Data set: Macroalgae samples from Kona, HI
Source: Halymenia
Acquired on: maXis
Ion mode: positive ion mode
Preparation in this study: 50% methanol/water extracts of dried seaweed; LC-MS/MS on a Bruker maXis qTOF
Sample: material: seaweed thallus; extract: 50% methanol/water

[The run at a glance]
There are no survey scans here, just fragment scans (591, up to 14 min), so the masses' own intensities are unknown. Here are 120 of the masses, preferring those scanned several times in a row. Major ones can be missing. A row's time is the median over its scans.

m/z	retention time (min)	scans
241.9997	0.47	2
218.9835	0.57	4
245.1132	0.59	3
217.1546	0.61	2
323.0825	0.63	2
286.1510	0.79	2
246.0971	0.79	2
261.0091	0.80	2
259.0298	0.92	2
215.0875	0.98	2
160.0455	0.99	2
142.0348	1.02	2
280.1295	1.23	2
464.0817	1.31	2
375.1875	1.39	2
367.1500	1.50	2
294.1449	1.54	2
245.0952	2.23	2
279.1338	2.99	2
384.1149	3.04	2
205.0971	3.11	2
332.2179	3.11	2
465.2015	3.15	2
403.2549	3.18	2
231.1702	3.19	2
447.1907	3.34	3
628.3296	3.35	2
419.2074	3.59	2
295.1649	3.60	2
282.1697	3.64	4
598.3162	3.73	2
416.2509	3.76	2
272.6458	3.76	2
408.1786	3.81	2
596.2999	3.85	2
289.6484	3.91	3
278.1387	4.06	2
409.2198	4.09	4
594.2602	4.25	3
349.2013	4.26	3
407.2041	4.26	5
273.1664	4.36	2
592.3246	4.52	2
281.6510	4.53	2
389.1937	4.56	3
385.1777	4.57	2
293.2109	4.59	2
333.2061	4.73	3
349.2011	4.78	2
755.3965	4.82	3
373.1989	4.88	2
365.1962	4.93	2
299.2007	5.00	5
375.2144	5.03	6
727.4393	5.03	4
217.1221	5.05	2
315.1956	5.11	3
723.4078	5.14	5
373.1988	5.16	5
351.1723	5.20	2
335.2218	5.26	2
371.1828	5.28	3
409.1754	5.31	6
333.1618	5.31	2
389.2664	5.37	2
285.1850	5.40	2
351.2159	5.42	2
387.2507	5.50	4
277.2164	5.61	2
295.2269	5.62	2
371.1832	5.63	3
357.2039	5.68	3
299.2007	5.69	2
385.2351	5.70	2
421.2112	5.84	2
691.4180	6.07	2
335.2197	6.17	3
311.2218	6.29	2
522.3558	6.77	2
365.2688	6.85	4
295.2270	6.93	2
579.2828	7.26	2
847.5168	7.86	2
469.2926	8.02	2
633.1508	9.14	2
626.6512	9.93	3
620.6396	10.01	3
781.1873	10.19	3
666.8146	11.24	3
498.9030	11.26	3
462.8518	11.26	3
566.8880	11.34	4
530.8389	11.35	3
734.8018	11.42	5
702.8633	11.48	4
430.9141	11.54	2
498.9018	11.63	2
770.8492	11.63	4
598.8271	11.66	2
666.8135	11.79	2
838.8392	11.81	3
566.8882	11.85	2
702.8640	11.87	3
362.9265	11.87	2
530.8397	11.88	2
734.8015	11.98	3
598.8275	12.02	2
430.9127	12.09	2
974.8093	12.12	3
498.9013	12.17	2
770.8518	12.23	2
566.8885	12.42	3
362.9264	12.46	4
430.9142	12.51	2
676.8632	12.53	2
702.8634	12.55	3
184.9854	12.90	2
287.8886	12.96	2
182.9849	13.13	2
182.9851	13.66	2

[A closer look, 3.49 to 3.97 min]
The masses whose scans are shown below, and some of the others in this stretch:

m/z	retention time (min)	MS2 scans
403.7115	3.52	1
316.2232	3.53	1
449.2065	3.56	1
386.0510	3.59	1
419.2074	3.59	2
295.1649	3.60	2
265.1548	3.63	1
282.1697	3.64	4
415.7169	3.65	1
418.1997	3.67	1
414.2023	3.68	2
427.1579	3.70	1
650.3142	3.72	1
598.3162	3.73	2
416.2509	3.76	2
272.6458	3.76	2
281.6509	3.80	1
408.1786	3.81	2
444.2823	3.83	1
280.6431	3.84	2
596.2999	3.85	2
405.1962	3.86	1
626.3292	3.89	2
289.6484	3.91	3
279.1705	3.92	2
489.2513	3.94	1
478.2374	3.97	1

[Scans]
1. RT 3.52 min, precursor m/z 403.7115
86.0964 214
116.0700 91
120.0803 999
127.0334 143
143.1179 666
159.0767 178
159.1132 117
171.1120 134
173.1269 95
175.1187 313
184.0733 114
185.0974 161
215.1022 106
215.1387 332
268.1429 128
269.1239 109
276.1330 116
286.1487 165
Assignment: Fragments with one fitting formula: 159.1132 C7H15N2O2+, 159.0767 C6H11N2O3+, 143.1179 C7H15N2O+, 120.0803 C8H10N+, 116.0700 C5H10NO2+, 86.0964 C5H12N+.

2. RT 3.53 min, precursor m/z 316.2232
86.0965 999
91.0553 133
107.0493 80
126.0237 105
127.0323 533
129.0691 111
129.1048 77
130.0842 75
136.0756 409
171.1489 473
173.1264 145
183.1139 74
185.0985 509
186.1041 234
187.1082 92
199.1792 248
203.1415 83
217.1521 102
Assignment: C15H30N3O4+; most likely C15H29N3O4 as [M+H]+. No structure assigned. A better scan would help confirm this. Confidence 0.89.
Peak assignments:
m/z 86.0965 C5H12N+
m/z 107.0493 C7H7O+
m/z 129.0691 C10H9+
m/z 136.0756 C8H10NO+
m/z 171.1489 C9H19N2O+ (C6H11NO3 lost)

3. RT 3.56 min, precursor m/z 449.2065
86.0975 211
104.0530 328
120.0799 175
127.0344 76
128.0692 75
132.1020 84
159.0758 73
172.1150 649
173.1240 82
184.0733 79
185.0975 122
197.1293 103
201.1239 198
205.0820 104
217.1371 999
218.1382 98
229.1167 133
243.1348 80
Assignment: Tentative composition C18H33N4O7S+. Confidence 0.55.
Peak assignments:
m/z 86.0975 C5H12N+
m/z 104.0530 C4H10NS+
m/z 120.0799 C8H10N+
m/z 132.1020 C6H14NO2+
m/z 159.0758 C6H11N2O3+
m/z 172.1150 C9H18NS+
m/z 197.1293 C10H17N2O2+
m/z 201.1239 C9H17N2O3+
m/z 205.0820 C7H13N2O5+
m/z 217.1371 C10H21N2OS+
m/z 243.1348 C11H19N2O4+

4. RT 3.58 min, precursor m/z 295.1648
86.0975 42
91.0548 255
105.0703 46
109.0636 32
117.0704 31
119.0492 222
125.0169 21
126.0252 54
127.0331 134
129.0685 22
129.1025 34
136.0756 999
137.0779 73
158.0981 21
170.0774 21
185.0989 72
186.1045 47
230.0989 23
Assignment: [M+H]+ of C15H22N2O4: H-Tyr-Leu-OH, CC(C)CC(NC(=O)C(N)Cc1ccc(O)cc1)C(=O)O, or an isomer much like it. Confidence 0.91. Class: Carboxylic acids and derivatives.
Ranked candidates for C15H22N2O4 [M+H]+:
H-Tyr-Leu-OH, CC(C)CC(NC(=O)C(N)Cc1ccc(O)cc1)C(=O)O: 0.39
H-Tyr-Ile-OH, CCC(C)C(NC(=O)C(N)Cc1ccc(O)cc1)C(=O)O: 0.09
not listed: 0.52
Peak assignments:
m/z 91.0548 C7H7+
m/z 105.0703 C8H9+ (C7H14N2O4 lost)
m/z 119.0492 C8H7O+ (C7H16N2O3 lost)
m/z 136.0756 C8H10NO+ (C7H13NO3 lost)

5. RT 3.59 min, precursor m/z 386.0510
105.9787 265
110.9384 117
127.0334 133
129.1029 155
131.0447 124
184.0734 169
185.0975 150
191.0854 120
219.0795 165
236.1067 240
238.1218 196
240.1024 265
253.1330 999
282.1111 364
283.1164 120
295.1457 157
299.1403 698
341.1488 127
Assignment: Fragments with one fitting formula: 129.1029 C6H13N2O+.

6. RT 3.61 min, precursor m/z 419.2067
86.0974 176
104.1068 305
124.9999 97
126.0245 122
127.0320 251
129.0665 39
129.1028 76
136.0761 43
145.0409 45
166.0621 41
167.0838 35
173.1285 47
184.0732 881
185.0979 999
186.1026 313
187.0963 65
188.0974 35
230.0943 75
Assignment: Fragments with one fitting formula: 129.1028 C6H13N2O+, 104.1068 C5H14NO+.

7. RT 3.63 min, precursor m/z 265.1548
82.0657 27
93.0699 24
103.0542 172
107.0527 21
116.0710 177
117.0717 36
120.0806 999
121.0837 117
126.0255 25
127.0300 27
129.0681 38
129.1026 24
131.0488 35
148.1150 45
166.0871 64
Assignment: C14H21N2O3+; most likely C14H20N2O3 as [M+H]+. No structure assigned. Confidence 0.96. Class: Carboxylic acids and derivatives.
Peak assignments:
m/z 103.0542 C8H7+ (C6H14N2O3 lost)
m/z 116.0710 C5H10NO2+ (C9H11NO lost)
m/z 120.0806 C8H10N+ (C6H11NO3 lost)
m/z 166.0871 C9H12NO2+ (C5H9NO lost)

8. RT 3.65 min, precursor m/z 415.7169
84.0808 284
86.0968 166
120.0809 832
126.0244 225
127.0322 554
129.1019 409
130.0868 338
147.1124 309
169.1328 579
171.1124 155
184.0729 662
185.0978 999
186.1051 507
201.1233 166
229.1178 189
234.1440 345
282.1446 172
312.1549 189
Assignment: Fragments with one fitting formula: 147.1124 C6H15N2O2+, 130.0868 C6H12NO2+, 120.0809 C8H10N+, 86.0968 C5H12N+, 84.0808 C5H10N+.

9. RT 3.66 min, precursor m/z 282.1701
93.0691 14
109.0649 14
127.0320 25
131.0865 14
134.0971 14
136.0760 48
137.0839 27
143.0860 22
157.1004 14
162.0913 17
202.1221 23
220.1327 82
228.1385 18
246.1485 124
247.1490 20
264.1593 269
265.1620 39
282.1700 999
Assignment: C15H24NO4+; most likely C15H23NO4 as [M+H]+. No structure assigned. Confidence 0.82.
Ranked candidates for C15H23NO4 [M+H]+:
11-azaartemisinin, CC1CCC2C(C)C(O)=NC3OC4(C)CCC1C32OO4: 0.06
Cycloheximide, CC1CC(C)C(=O)C(C(O)CC2CC(=O)NC(=O)C2)C1: 0.04
not listed: 0.90
Peak assignments:
m/z 93.0691 C7H9+ (C8H15NO4 lost)
m/z 109.0649 C7H9O+ (C8H15NO3 lost)
m/z 131.0865 C10H11+ (C5H13NO4 lost)
m/z 134.0971 C9H12N+ (C6H12O4 lost)
m/z 136.0760 C8H10NO+ (C7H14O3 lost)
m/z 137.0839 C8H11NO+•
m/z 143.0860 C11H11+
m/z 157.1004 C12H13+
m/z 162.0913 C10H12NO+ (C5H12O3 lost)
m/z 202.1221 C13H16NO+
m/z 220.1327 C13H18NO2+ (C2H6O2 lost)
m/z 228.1385 C15H18NO+ (3 H2O lost)
m/z 246.1485 C15H20NO2+ (2 H2O lost)
m/z 264.1593 C15H22NO3+ (H2O lost)
m/z 282.1700 C15H24NO4+ (precursor)

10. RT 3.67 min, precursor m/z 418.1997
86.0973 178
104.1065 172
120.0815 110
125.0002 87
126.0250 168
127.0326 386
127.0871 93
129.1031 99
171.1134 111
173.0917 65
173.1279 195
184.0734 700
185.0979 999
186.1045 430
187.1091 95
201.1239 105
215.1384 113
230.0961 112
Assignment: Fragments with one fitting formula: 173.0917 C7H13N2O3+, 129.1031 C6H13N2O+, 127.0871 C6H11N2O+, 120.0815 C8H10N+, 104.1065 C5H14NO+.

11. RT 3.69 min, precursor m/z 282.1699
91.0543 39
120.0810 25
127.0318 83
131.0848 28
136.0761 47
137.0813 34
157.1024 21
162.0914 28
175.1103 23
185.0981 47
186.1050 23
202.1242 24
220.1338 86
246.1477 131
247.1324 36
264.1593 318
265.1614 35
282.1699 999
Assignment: Composition C15H24NO4+; not identified further. Confidence 1.00.
Peak assignments:
m/z 91.0543 C7H7+ (C8H17NO4 lost)
m/z 120.0810 C8H10N+ (C7H14O4 lost)
m/z 131.0848 C10H11+ (C5H13NO4 lost)
m/z 136.0761 C8H10NO+ (C7H14O3 lost)
m/z 137.0813 C5H13O4+ (C10H11N lost)
m/z 162.0914 C10H12NO+ (C5H12O3 lost)
m/z 220.1338 C13H18NO2+ (C2H6O2 lost)
m/z 246.1477 C15H20NO2+ (2 H2O lost)
m/z 247.1324 C15H19O3+ (H2O + NH3 lost)
m/z 264.1593 C15H22NO3+ (H2O lost)
m/z 282.1699 C15H24NO4+ (precursor)

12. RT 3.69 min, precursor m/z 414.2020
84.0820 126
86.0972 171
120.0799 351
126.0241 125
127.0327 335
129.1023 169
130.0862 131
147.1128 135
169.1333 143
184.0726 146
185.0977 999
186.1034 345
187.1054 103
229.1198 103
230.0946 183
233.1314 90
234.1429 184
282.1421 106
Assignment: Fragments with one fitting formula: 147.1128 C6H15N2O2+, 130.0862 C6H12NO2+, 129.1023 C6H13N2O+, 86.0972 C5H12N+.

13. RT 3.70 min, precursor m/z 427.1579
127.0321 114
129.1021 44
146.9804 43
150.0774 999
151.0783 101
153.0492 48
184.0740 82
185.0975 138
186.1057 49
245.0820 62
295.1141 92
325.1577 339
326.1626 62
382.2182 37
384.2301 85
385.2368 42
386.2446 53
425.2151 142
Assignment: C16H23N6O8+; most likely C16H22N6O8 as [M+H]+. No structure assigned. Confidence 0.77. Class: Purine nucleosides. A better scan would help confirm this.
Ranked candidates for C16H22N6O8 [M+H]+:
CC(O)C(NC(=O)N(C)c1ncnc2c1ncn2C1OC(CO)C(O)C1O)C(=O)O: 0.36
not listed: 0.64
Peak assignments:
m/z 129.1021 C6H13N2O+
m/z 150.0774 C6H8N5+

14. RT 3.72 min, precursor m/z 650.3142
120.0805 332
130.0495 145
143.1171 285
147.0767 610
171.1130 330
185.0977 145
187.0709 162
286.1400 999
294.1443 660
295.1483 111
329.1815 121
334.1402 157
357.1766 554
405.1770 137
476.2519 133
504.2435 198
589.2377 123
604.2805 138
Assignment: Formula candidates: C28H48N3O14+ 0.19. Fragments with one fitting formula: 171.1130 C8H15N2O2+, 147.0767 C5H11N2O3+, 130.0495 C5H8NO3+, 120.0805 C8H10N+.

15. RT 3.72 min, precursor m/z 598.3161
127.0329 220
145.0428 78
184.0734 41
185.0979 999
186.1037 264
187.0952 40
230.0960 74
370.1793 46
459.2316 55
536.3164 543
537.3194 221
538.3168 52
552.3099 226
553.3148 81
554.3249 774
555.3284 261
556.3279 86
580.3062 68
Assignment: Neutral losses: CO2 to 554.3249, CH2O2 to 552.3099.

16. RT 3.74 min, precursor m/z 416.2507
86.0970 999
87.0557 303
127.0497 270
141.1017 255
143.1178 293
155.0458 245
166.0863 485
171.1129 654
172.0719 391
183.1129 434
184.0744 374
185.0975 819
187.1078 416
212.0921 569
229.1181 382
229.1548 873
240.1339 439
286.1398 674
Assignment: Fragments with one fitting formula: 171.1129 C8H15N2O2+, 127.0497 C5H7N2O2+, 87.0557 C3H7N2O+, 86.0970 C5H12N+.

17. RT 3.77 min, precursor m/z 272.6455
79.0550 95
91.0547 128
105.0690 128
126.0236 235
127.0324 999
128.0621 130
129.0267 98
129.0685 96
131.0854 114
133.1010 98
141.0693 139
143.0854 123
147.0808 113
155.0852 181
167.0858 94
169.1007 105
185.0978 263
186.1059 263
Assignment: No confident match or formula.

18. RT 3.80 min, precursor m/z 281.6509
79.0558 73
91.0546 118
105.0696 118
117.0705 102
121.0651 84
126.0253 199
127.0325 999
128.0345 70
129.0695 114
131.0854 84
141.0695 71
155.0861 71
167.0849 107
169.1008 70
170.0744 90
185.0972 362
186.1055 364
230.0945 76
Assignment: Unknown.

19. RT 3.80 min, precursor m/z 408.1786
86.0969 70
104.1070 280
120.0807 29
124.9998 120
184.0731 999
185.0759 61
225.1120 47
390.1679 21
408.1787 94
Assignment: Ion C17H23FN7O4+; neutral C17H22FN7O4, RDBE 10; structure open.
Peak assignments:
m/z 86.0969 C5H12N+
m/z 104.1070 C5H14NO+
m/z 225.1120 C12H17O4+ (C5H6FN7 lost)
m/z 408.1787 C17H23FN7O4+ (precursor)

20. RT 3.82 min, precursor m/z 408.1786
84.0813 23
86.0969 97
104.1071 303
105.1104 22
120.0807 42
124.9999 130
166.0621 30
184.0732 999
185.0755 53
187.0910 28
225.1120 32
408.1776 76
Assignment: Fragments with one fitting formula: 104.1071 C5H14NO+, 86.0969 C5H12N+.

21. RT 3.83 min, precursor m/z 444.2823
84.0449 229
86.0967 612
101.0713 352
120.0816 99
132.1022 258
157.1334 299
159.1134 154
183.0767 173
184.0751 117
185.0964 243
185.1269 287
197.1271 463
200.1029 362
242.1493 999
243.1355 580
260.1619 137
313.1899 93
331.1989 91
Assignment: C20H38N5O6+; most likely C20H37N5O6 as [M+H]+. No structure assigned. Confidence 0.94.
Peak assignments:
m/z 84.0449 C4H6NO+
m/z 86.0967 C5H12N+
m/z 101.0713 C4H9N2O+
m/z 120.0816 C8H10N+
m/z 132.1022 C6H14NO2+
m/z 157.1334 C8H17N2O+
m/z 159.1134 C7H15N2O2+
m/z 183.0767 C8H11N2O3+
m/z 184.0751 C12H10NO+
m/z 185.0964 C13H13O+
m/z 197.1271 C8H15N5O+•
m/z 200.1029 C8H14N3O3+
m/z 242.1493 C11H20N3O3+
m/z 243.1355 C14H17N3O+•

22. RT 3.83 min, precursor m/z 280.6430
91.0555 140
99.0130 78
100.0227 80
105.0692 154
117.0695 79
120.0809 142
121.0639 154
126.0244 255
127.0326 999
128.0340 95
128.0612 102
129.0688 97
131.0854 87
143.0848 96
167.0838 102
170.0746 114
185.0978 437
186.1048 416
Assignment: Unknown.

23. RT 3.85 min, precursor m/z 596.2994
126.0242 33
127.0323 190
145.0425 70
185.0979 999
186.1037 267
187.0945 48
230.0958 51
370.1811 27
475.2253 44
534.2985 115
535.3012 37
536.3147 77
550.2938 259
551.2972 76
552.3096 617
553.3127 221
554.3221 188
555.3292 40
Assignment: Neutral losses: CO2 to 552.3096, CH2O2 to 550.2938.

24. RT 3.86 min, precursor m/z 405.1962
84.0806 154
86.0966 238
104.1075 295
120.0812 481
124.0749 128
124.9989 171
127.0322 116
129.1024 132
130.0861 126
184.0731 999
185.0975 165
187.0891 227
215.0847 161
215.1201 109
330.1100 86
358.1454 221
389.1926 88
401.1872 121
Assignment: Fragments with one fitting formula: 129.1024 C6H13N2O+, 120.0812 C8H10N+, 104.1075 C5H14NO+, 86.0966 C5H12N+, 84.0806 C5H10N+.

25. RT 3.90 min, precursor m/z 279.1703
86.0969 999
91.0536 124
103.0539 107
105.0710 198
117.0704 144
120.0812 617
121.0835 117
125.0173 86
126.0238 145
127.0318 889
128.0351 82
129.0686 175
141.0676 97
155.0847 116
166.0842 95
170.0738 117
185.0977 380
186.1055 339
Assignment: C15H23N2O3+; most likely C15H22N2O3 as [M+H]+. No structure assigned.

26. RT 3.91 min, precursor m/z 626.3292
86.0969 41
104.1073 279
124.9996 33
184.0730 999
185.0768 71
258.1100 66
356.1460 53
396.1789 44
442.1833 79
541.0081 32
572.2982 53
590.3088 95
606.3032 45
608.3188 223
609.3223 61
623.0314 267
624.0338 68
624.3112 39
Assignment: C28H53NO12P+; most likely C28H52NO12P as [M+H]+. No structure assigned. Confidence 0.86.
Peak assignments:
m/z 86.0969 C5H12N+
m/z 104.1073 C5H14NO+
m/z 184.0730 C5H15NO4P+
m/z 258.1100 C8H21NO6P+
m/z 356.1460 C13H27NO8P+
m/z 396.1789 C16H31NO8P+
m/z 442.1833 C17H33NO10P+ (C11H20O2 lost)
m/z 572.2982 C28H47NO9P+ (3 H2O lost)
m/z 590.3088 C28H49NO10P+ (2 H2O lost)
m/z 608.3188 C28H51NO11P+ (H2O lost)

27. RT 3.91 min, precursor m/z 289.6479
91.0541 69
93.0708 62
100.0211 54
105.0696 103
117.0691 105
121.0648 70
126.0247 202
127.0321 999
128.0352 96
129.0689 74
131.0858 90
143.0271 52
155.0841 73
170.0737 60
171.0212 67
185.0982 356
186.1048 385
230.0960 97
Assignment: Unassigned.

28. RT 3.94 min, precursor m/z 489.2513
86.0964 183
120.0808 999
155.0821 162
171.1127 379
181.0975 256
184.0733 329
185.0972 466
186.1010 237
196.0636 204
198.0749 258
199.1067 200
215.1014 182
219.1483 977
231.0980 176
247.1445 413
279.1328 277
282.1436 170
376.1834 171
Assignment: Fragments with one fitting formula: 120.0808 C8H10N+, 86.0964 C5H12N+.

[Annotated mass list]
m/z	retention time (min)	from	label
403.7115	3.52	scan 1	not assigned
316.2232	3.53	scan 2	probably C15H29N3O4 [M+H]+
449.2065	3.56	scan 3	tentatively C18H33N4O7S+
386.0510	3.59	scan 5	not assigned
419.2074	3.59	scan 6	not assigned
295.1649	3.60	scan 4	H-Tyr-Leu-OH or an isomer, C15H22N2O4 [M+H]+
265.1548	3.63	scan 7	probably C14H20N2O3 [M+H]+
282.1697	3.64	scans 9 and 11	probably C15H23NO4 [M+H]+
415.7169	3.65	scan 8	not assigned
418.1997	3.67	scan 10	not assigned
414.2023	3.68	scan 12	not assigned
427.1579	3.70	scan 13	probably C16H22N6O8 [M+H]+
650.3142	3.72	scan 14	not assigned
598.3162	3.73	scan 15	not assigned
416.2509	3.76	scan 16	not assigned
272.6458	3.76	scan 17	not assigned
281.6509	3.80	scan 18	not assigned
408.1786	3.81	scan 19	C17H23FN7O4+
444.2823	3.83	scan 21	probably C20H37N5O6 [M+H]+
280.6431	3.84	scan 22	not assigned
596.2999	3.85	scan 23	not assigned
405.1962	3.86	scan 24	not assigned
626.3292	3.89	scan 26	probably C28H52NO12P [M+H]+
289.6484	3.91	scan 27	not assigned
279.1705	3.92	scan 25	probably C15H22N2O3 [M+H]+
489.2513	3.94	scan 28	not assigned
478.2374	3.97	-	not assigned